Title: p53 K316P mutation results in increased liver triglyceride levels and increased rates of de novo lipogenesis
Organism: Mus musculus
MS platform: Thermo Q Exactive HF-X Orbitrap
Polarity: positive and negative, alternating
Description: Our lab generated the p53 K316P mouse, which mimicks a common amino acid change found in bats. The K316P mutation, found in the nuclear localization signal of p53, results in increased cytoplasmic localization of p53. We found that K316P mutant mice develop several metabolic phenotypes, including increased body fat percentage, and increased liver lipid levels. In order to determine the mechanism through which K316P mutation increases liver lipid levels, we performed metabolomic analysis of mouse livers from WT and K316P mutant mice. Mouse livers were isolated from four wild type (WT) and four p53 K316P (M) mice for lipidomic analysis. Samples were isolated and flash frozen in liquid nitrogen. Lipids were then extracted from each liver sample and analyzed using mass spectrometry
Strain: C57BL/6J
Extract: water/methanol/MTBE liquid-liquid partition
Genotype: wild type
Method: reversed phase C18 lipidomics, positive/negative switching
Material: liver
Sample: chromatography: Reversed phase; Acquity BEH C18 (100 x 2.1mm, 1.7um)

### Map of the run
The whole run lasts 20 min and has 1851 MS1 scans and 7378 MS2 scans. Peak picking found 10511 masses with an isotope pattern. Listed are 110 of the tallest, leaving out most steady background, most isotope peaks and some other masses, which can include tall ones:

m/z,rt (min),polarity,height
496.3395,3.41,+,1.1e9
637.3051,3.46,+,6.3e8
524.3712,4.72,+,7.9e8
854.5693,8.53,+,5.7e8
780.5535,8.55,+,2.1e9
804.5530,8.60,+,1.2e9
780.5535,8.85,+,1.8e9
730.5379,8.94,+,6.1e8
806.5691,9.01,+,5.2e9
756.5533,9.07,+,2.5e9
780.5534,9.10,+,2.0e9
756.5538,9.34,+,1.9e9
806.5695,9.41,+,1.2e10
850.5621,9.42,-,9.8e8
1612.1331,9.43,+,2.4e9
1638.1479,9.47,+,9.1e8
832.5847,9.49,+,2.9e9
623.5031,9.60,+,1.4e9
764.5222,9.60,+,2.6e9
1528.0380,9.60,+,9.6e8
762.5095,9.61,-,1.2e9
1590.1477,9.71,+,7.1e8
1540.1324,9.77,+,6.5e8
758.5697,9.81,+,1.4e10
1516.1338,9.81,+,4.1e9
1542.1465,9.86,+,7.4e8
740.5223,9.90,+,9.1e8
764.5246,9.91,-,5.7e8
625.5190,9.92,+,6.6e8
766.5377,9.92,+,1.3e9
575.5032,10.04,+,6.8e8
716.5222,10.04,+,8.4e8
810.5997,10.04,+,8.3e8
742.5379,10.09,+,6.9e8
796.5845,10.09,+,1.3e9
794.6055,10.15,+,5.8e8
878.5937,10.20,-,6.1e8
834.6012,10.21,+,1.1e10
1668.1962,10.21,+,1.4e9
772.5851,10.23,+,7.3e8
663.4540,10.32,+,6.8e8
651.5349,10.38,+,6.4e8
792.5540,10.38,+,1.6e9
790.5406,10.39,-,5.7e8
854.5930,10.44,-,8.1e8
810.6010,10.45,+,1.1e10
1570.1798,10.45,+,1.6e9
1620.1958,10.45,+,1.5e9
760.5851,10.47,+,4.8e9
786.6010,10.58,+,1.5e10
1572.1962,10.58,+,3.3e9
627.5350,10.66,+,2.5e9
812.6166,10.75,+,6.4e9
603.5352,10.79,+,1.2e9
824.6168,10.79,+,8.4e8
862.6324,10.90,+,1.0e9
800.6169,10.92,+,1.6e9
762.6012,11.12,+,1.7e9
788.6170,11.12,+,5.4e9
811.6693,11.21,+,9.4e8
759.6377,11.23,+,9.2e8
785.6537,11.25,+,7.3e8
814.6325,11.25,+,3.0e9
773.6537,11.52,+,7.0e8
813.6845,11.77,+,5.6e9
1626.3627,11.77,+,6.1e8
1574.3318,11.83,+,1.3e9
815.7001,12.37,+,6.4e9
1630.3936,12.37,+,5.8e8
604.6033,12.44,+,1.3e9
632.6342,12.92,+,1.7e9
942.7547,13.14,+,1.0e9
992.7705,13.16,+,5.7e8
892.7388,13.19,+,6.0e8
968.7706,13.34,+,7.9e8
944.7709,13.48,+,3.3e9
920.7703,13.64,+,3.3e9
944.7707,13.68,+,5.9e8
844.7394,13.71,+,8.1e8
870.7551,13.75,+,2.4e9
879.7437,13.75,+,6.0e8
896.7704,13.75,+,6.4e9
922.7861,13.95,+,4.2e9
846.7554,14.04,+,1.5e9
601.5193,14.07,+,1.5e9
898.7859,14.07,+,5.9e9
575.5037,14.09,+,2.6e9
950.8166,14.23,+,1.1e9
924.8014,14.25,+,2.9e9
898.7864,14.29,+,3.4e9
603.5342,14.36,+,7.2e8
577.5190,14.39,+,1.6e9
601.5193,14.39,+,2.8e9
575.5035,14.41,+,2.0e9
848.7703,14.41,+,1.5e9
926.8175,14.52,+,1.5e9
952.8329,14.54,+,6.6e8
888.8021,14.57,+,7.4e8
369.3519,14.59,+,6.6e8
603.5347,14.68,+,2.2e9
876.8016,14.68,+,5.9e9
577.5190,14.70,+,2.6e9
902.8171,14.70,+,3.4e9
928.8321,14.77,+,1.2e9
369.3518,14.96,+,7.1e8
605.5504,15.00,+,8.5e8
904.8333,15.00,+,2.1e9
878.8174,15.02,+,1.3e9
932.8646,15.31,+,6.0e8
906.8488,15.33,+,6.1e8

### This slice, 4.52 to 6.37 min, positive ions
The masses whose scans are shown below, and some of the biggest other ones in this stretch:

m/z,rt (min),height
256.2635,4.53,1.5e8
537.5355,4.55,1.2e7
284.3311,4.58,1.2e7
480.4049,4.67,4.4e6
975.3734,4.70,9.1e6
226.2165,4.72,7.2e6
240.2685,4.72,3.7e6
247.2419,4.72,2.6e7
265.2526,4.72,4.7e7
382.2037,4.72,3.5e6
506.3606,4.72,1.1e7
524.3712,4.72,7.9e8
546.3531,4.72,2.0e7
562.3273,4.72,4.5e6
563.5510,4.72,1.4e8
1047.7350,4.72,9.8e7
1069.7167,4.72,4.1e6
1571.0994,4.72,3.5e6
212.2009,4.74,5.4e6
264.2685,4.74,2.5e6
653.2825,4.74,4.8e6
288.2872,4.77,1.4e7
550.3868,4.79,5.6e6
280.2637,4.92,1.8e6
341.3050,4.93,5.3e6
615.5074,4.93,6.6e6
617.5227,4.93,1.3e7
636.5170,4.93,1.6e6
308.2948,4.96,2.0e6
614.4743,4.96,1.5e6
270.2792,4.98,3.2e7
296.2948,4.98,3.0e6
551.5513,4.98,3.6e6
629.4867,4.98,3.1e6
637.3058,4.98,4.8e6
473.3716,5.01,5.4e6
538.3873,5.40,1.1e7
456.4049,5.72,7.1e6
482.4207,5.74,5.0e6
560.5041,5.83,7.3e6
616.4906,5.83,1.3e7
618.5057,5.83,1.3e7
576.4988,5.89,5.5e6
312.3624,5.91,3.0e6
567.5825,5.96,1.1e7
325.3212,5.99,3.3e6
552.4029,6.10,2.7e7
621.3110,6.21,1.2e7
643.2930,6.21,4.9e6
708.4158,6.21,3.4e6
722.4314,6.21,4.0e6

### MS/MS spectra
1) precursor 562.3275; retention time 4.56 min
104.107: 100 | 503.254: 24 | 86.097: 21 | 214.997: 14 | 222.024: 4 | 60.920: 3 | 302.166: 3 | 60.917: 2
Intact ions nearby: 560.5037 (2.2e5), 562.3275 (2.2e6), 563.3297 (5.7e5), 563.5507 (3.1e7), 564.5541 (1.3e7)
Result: Losses from the precursor: C3H9N to 503.254. Tentatively the lipid LPC 18:0 (C26H54NO7P, [M+K]+).

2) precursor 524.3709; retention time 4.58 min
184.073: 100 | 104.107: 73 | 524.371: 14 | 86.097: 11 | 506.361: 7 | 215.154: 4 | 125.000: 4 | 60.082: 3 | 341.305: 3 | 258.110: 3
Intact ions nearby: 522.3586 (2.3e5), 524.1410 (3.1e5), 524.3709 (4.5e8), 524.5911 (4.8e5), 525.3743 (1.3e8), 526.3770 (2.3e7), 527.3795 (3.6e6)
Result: Appears at about the same time as scan 1, and together they fit one molecule, C26H54NO7P, as [M+K]+ there and [M+H]+ here. [M+H]+ of LPC 18:0, C26H54NO7P (rule-based lipid annotation).

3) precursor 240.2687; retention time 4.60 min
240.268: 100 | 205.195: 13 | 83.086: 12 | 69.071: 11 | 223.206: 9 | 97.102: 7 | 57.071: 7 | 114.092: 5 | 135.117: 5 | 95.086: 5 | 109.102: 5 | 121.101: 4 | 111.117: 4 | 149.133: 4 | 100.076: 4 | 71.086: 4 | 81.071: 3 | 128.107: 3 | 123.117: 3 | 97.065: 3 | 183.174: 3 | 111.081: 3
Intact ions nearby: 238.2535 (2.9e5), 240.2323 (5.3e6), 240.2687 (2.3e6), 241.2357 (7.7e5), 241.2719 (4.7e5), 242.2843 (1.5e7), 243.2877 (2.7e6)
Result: C16H34N+; most likely C16H33N as [M+H]+. No structure assigned. The spectrum may be mixed.

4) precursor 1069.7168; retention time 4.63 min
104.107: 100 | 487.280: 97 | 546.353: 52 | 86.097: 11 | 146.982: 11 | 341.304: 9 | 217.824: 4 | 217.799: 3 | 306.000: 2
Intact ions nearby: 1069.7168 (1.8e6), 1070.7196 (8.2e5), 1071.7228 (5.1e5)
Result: Elutes with scan 2, and together they fit one molecule, C26H54NO7P, as [M+H]+ there and [2M+Na]+ here. The ion is then C52H108N2NaO14P2+.

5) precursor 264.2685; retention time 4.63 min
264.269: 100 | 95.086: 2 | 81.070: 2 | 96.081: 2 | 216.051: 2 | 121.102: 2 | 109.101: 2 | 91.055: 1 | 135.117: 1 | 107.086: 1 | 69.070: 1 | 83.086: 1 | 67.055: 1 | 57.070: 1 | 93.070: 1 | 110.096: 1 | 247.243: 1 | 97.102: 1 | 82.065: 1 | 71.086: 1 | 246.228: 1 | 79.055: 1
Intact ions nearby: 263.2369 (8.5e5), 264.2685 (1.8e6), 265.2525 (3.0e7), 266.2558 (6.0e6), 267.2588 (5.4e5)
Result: Ion formula C18H34N+; adduct and structure open. Possibly formed in the source.

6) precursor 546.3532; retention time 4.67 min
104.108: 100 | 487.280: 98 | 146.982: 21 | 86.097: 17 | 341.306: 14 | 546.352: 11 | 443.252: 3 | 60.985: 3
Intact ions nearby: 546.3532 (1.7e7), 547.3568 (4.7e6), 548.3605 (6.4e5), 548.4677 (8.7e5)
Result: Elutes with scan 2, and together they fit one molecule, C26H54NO7P, as [M+H]+ there and [M+Na]+ here. [M+Na]+ of LPC 18:0, C26H54NO7P; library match, given at the level the spectrum supports. Branching and the place of the chain on the backbone are not determined. Compound class: lysophosphatidylcholine.

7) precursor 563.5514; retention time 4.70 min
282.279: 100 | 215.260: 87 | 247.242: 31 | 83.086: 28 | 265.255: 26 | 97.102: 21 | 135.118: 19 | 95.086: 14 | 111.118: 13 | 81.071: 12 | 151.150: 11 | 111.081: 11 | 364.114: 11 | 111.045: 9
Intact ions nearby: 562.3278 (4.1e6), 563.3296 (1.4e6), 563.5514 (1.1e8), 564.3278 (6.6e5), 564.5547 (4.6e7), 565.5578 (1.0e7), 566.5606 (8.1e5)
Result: Ion formula C36H71N2O2+; adduct and structure open.

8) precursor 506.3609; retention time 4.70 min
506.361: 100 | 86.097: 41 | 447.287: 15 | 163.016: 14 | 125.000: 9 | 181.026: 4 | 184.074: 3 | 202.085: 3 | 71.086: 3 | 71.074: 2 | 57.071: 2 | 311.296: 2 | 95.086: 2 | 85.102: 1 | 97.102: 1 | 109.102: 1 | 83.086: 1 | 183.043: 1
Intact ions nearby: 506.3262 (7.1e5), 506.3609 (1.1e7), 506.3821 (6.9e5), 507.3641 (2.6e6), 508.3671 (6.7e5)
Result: Appears at about the same time as scan 2, and together they fit one molecule, C26H54NO7P, as [M+H]+ there and [M+H-H2O]+ here. The ion is then C26H53NO6P+.

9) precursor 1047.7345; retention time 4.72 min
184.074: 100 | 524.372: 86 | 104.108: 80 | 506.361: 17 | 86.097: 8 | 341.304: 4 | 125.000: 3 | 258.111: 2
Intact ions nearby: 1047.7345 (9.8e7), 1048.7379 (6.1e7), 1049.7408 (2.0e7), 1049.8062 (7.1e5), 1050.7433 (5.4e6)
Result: Appears at about the same time as scan 2, and together they fit one molecule, C26H54NO7P, as [M+H]+ there and [2M+H]+ here. The ion is then C52H109N2O14P2+.

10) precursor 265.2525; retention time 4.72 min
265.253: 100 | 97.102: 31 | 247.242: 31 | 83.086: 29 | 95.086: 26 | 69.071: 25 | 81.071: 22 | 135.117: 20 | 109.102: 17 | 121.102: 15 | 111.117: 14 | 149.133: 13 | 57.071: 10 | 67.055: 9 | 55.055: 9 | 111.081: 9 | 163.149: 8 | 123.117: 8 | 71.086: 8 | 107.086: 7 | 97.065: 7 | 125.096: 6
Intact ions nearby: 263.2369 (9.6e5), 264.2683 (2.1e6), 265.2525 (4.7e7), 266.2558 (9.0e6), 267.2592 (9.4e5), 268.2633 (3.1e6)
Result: Ion formula C18H33O+; adduct and structure open. Class: Fatty Acyls. Possibly formed in the source.

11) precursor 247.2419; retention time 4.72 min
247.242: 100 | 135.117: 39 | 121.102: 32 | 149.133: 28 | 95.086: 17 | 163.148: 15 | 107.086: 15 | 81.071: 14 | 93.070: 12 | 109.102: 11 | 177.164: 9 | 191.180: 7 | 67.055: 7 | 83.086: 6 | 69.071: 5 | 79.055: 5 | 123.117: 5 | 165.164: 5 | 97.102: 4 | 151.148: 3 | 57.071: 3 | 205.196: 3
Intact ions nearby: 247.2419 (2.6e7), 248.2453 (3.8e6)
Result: Elutes with scan 7, which has this ion among its fragments, so it may be a piece broken off in the ion source. From this scan alone: Ion formula C18H31+; adduct and structure open. Possibly formed in the source.

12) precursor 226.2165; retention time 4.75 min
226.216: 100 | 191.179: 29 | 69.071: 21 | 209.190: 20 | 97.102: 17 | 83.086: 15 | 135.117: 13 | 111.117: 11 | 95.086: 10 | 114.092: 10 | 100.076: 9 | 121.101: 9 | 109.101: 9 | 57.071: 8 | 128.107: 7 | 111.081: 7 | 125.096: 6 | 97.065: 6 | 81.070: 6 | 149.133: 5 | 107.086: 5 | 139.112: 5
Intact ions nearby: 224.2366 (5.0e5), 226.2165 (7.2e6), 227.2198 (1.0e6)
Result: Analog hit: FA 18:1 amide | [M+H]+ | delta -56.0626 | -C4H8. Ion C14H28NO+, neutral C14H27NO. Likely change: C4H8 fewer (shorter chain).

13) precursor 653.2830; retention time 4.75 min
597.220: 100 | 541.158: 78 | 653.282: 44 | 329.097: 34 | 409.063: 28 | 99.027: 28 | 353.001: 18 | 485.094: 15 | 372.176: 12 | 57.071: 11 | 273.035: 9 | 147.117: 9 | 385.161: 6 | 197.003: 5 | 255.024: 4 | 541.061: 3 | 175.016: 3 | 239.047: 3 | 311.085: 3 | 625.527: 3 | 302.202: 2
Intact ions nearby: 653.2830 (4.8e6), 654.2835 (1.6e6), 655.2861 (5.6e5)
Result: Fragments with one fitting formula: 147.117 C11H15+, 57.071 C4H9+. Formula: undetermined. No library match.

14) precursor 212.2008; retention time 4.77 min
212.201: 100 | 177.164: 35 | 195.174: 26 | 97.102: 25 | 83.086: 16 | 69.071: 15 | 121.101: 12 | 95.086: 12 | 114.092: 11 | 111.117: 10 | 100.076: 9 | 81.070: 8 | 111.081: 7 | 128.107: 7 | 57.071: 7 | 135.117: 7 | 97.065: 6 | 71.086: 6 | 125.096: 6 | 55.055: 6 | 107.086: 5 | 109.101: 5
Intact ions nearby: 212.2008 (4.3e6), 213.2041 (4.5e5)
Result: Ion formula C13H26NO+; adduct and structure open.

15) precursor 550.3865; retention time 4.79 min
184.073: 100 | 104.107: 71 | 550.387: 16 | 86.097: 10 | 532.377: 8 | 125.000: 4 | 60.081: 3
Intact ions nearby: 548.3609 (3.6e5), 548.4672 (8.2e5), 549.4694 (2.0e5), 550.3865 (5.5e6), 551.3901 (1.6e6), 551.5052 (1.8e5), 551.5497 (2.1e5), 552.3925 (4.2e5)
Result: Fragments are those of a lysophosphatidylcholine. Mass fits LPC 20:1, C28H56NO7P, as [M+H]+.

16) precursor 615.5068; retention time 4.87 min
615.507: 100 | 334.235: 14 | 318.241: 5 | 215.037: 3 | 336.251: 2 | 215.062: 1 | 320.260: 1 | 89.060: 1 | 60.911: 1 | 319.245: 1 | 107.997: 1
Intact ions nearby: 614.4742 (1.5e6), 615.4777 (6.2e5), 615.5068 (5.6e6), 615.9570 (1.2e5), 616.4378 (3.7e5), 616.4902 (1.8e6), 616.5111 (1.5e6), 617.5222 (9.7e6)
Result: Ion formula probably C36H68N2NaO4+.
Structure candidates for C36H68N2O4 [M+Na]+, most likely first:
- CCCCCCCCC=CCCCCCCCC(=O)NOONC(=O)CCCCCCCC=CCCCCCCCC (in silico): 0.16
- something else: 0.84

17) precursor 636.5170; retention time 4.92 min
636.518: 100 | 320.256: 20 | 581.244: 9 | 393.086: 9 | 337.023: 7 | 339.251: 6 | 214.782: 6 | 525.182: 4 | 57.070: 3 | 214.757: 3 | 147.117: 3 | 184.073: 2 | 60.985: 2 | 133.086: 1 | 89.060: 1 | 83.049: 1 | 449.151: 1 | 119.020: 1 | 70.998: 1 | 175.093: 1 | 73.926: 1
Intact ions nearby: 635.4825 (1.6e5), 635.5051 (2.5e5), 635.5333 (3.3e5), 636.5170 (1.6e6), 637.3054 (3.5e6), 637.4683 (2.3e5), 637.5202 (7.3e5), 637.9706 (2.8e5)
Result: Fragments with one fitting formula: 147.117 C11H15+, 89.060 C4H9O2+, 83.049 C5H7O+, 57.070 C4H9+. Formula: undetermined. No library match.

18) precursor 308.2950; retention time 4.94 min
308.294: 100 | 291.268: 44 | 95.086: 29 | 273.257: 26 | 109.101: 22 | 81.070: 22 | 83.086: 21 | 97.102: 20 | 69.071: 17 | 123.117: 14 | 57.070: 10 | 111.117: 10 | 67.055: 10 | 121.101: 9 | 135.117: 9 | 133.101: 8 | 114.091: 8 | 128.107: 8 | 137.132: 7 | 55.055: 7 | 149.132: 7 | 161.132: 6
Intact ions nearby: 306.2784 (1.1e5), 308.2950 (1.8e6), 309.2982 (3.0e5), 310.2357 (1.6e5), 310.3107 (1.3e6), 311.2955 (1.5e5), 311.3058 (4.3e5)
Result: Losses from the precursor: NH3 to 291.268. Tentatively the lipid FA 20:2 amide (C20H37NO, [M+H]+).

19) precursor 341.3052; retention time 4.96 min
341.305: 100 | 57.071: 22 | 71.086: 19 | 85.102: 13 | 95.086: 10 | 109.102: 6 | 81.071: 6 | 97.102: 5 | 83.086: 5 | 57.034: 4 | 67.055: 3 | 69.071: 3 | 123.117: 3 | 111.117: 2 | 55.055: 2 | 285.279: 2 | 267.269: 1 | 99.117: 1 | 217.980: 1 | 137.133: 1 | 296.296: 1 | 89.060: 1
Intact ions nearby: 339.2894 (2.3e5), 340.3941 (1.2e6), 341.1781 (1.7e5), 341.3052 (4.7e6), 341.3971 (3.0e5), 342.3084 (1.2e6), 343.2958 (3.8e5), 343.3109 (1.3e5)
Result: Ion formula C21H41O3+; adduct and structure open. Class: Glycerolipids.

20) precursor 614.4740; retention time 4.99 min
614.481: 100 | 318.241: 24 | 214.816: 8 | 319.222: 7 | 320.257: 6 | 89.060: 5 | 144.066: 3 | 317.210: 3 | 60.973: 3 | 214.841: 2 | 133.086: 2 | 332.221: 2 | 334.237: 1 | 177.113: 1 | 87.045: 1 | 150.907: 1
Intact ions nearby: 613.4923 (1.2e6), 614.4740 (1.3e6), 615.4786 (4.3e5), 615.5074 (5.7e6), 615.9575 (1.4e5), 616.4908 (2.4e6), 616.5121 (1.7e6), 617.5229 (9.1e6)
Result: Fragments with one fitting formula: 144.066 C6H10NO3+, 133.086 C6H13O3+, 89.060 C4H9O2+. Formula: undetermined. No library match.

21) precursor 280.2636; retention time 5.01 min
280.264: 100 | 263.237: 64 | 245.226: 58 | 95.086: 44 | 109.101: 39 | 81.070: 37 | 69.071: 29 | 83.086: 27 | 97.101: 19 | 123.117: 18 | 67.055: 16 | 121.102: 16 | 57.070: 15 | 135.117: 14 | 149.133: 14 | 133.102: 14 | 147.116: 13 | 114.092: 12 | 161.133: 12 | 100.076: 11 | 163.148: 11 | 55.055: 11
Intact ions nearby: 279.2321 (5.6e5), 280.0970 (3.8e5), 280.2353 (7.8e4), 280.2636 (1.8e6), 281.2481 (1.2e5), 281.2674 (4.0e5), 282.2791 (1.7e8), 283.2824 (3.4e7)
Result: Losses from the precursor: NH3 to 263.237, H2O + NH3 to 245.226. Probably FA 18:2 amide, C18H33NO, as [M+H]+.

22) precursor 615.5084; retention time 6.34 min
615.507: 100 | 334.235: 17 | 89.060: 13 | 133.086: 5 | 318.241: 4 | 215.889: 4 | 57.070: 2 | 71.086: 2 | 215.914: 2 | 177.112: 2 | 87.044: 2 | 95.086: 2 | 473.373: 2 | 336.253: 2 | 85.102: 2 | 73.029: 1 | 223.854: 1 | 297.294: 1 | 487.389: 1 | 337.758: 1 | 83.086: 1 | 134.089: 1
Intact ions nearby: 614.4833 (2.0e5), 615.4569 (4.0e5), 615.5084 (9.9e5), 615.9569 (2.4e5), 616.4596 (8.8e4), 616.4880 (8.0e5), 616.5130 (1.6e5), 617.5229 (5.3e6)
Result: Fragments with one fitting formula: 95.086 C7H11+, 89.060 C4H9O2+, 87.044 C4H7O2+, 71.086 C5H11+, 57.070 C4H9+. Formula: undetermined. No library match.

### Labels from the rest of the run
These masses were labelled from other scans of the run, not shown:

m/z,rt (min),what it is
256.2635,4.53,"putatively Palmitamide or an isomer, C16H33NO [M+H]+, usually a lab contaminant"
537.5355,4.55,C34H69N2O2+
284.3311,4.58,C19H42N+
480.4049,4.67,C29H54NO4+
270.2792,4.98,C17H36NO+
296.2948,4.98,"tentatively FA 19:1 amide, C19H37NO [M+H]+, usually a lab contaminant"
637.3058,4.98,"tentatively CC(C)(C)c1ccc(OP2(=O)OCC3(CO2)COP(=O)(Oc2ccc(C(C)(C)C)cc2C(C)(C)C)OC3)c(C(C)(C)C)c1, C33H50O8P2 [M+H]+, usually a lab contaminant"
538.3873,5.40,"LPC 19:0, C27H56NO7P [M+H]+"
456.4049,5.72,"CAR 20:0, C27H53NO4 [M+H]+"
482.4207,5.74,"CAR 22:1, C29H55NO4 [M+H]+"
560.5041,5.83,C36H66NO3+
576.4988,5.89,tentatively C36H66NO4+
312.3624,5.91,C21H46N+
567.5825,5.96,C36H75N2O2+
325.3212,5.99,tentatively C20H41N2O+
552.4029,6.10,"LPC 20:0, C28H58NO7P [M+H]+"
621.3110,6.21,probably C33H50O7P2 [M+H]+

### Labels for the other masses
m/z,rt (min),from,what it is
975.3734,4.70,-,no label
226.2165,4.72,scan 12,probably C14H27NO [M+H]+
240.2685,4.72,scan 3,probably C16H33N [M+H]+ (the spectrum may be mixed)
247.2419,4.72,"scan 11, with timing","C18H31+, probably an in-source fragment of the molecule that gives 563.5510 (C36H71N2O2+)"
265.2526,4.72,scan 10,C18H33O+
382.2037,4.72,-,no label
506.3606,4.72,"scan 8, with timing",probably [M+H-H2O]+ of the molecule that gives 524.3712 (LPC 18:0)
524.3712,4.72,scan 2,"LPC 18:0, C26H54NO7P [M+H]+"
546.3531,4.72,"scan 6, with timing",probably [M+Na]+ of the molecule that gives 524.3712 (LPC 18:0)
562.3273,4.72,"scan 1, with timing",probably [M+K]+ of the molecule that gives 524.3712 (LPC 18:0)
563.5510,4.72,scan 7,C36H71N2O2+
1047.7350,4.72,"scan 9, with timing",probably [2M+H]+ of the molecule that gives 524.3712 (LPC 18:0)
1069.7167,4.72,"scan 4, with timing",probably [2M+Na]+ of the molecule that gives 524.3712 (LPC 18:0)
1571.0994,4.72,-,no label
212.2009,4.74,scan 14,C13H26NO+
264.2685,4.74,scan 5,C18H34N+
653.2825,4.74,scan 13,no label
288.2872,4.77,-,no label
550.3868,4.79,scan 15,"LPC 20:1, C28H56NO7P [M+H]+"
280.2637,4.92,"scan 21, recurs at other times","likely FA 18:2 amide, C18H33NO [M+H]+ (perhaps background, or a peak's tail)"
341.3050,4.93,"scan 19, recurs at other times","C21H41O3+ (perhaps background, or a peak's tail)"
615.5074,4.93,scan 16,tentatively C36H68N2NaO4+
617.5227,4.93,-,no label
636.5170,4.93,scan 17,no label
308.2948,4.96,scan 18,"tentatively FA 20:2 amide, C20H37NO [M+H]+"
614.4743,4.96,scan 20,no label
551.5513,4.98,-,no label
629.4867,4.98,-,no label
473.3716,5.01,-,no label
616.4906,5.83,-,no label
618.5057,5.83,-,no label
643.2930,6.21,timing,probably [M+Na]+ of the molecule that gives 621.3110 (C33H50O7P2)
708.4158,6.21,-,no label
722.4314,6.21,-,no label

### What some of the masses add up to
- At 4.72 min, 6 masses probably come from one molecule, LPC 18:0 (C26H54NO7P): 524.3712 [M+H]+, 546.3531 [M+Na]+, 562.3273 [M+K]+, 506.3606 [M+H-H2O]+, 1047.7350 [2M+H]+ and 1069.7167 [2M+Na]+.
- At 6.21 min, 2 masses probably come from one molecule, C33H50O7P2: 621.3110 [M+H]+ and 643.2930 [M+Na]+.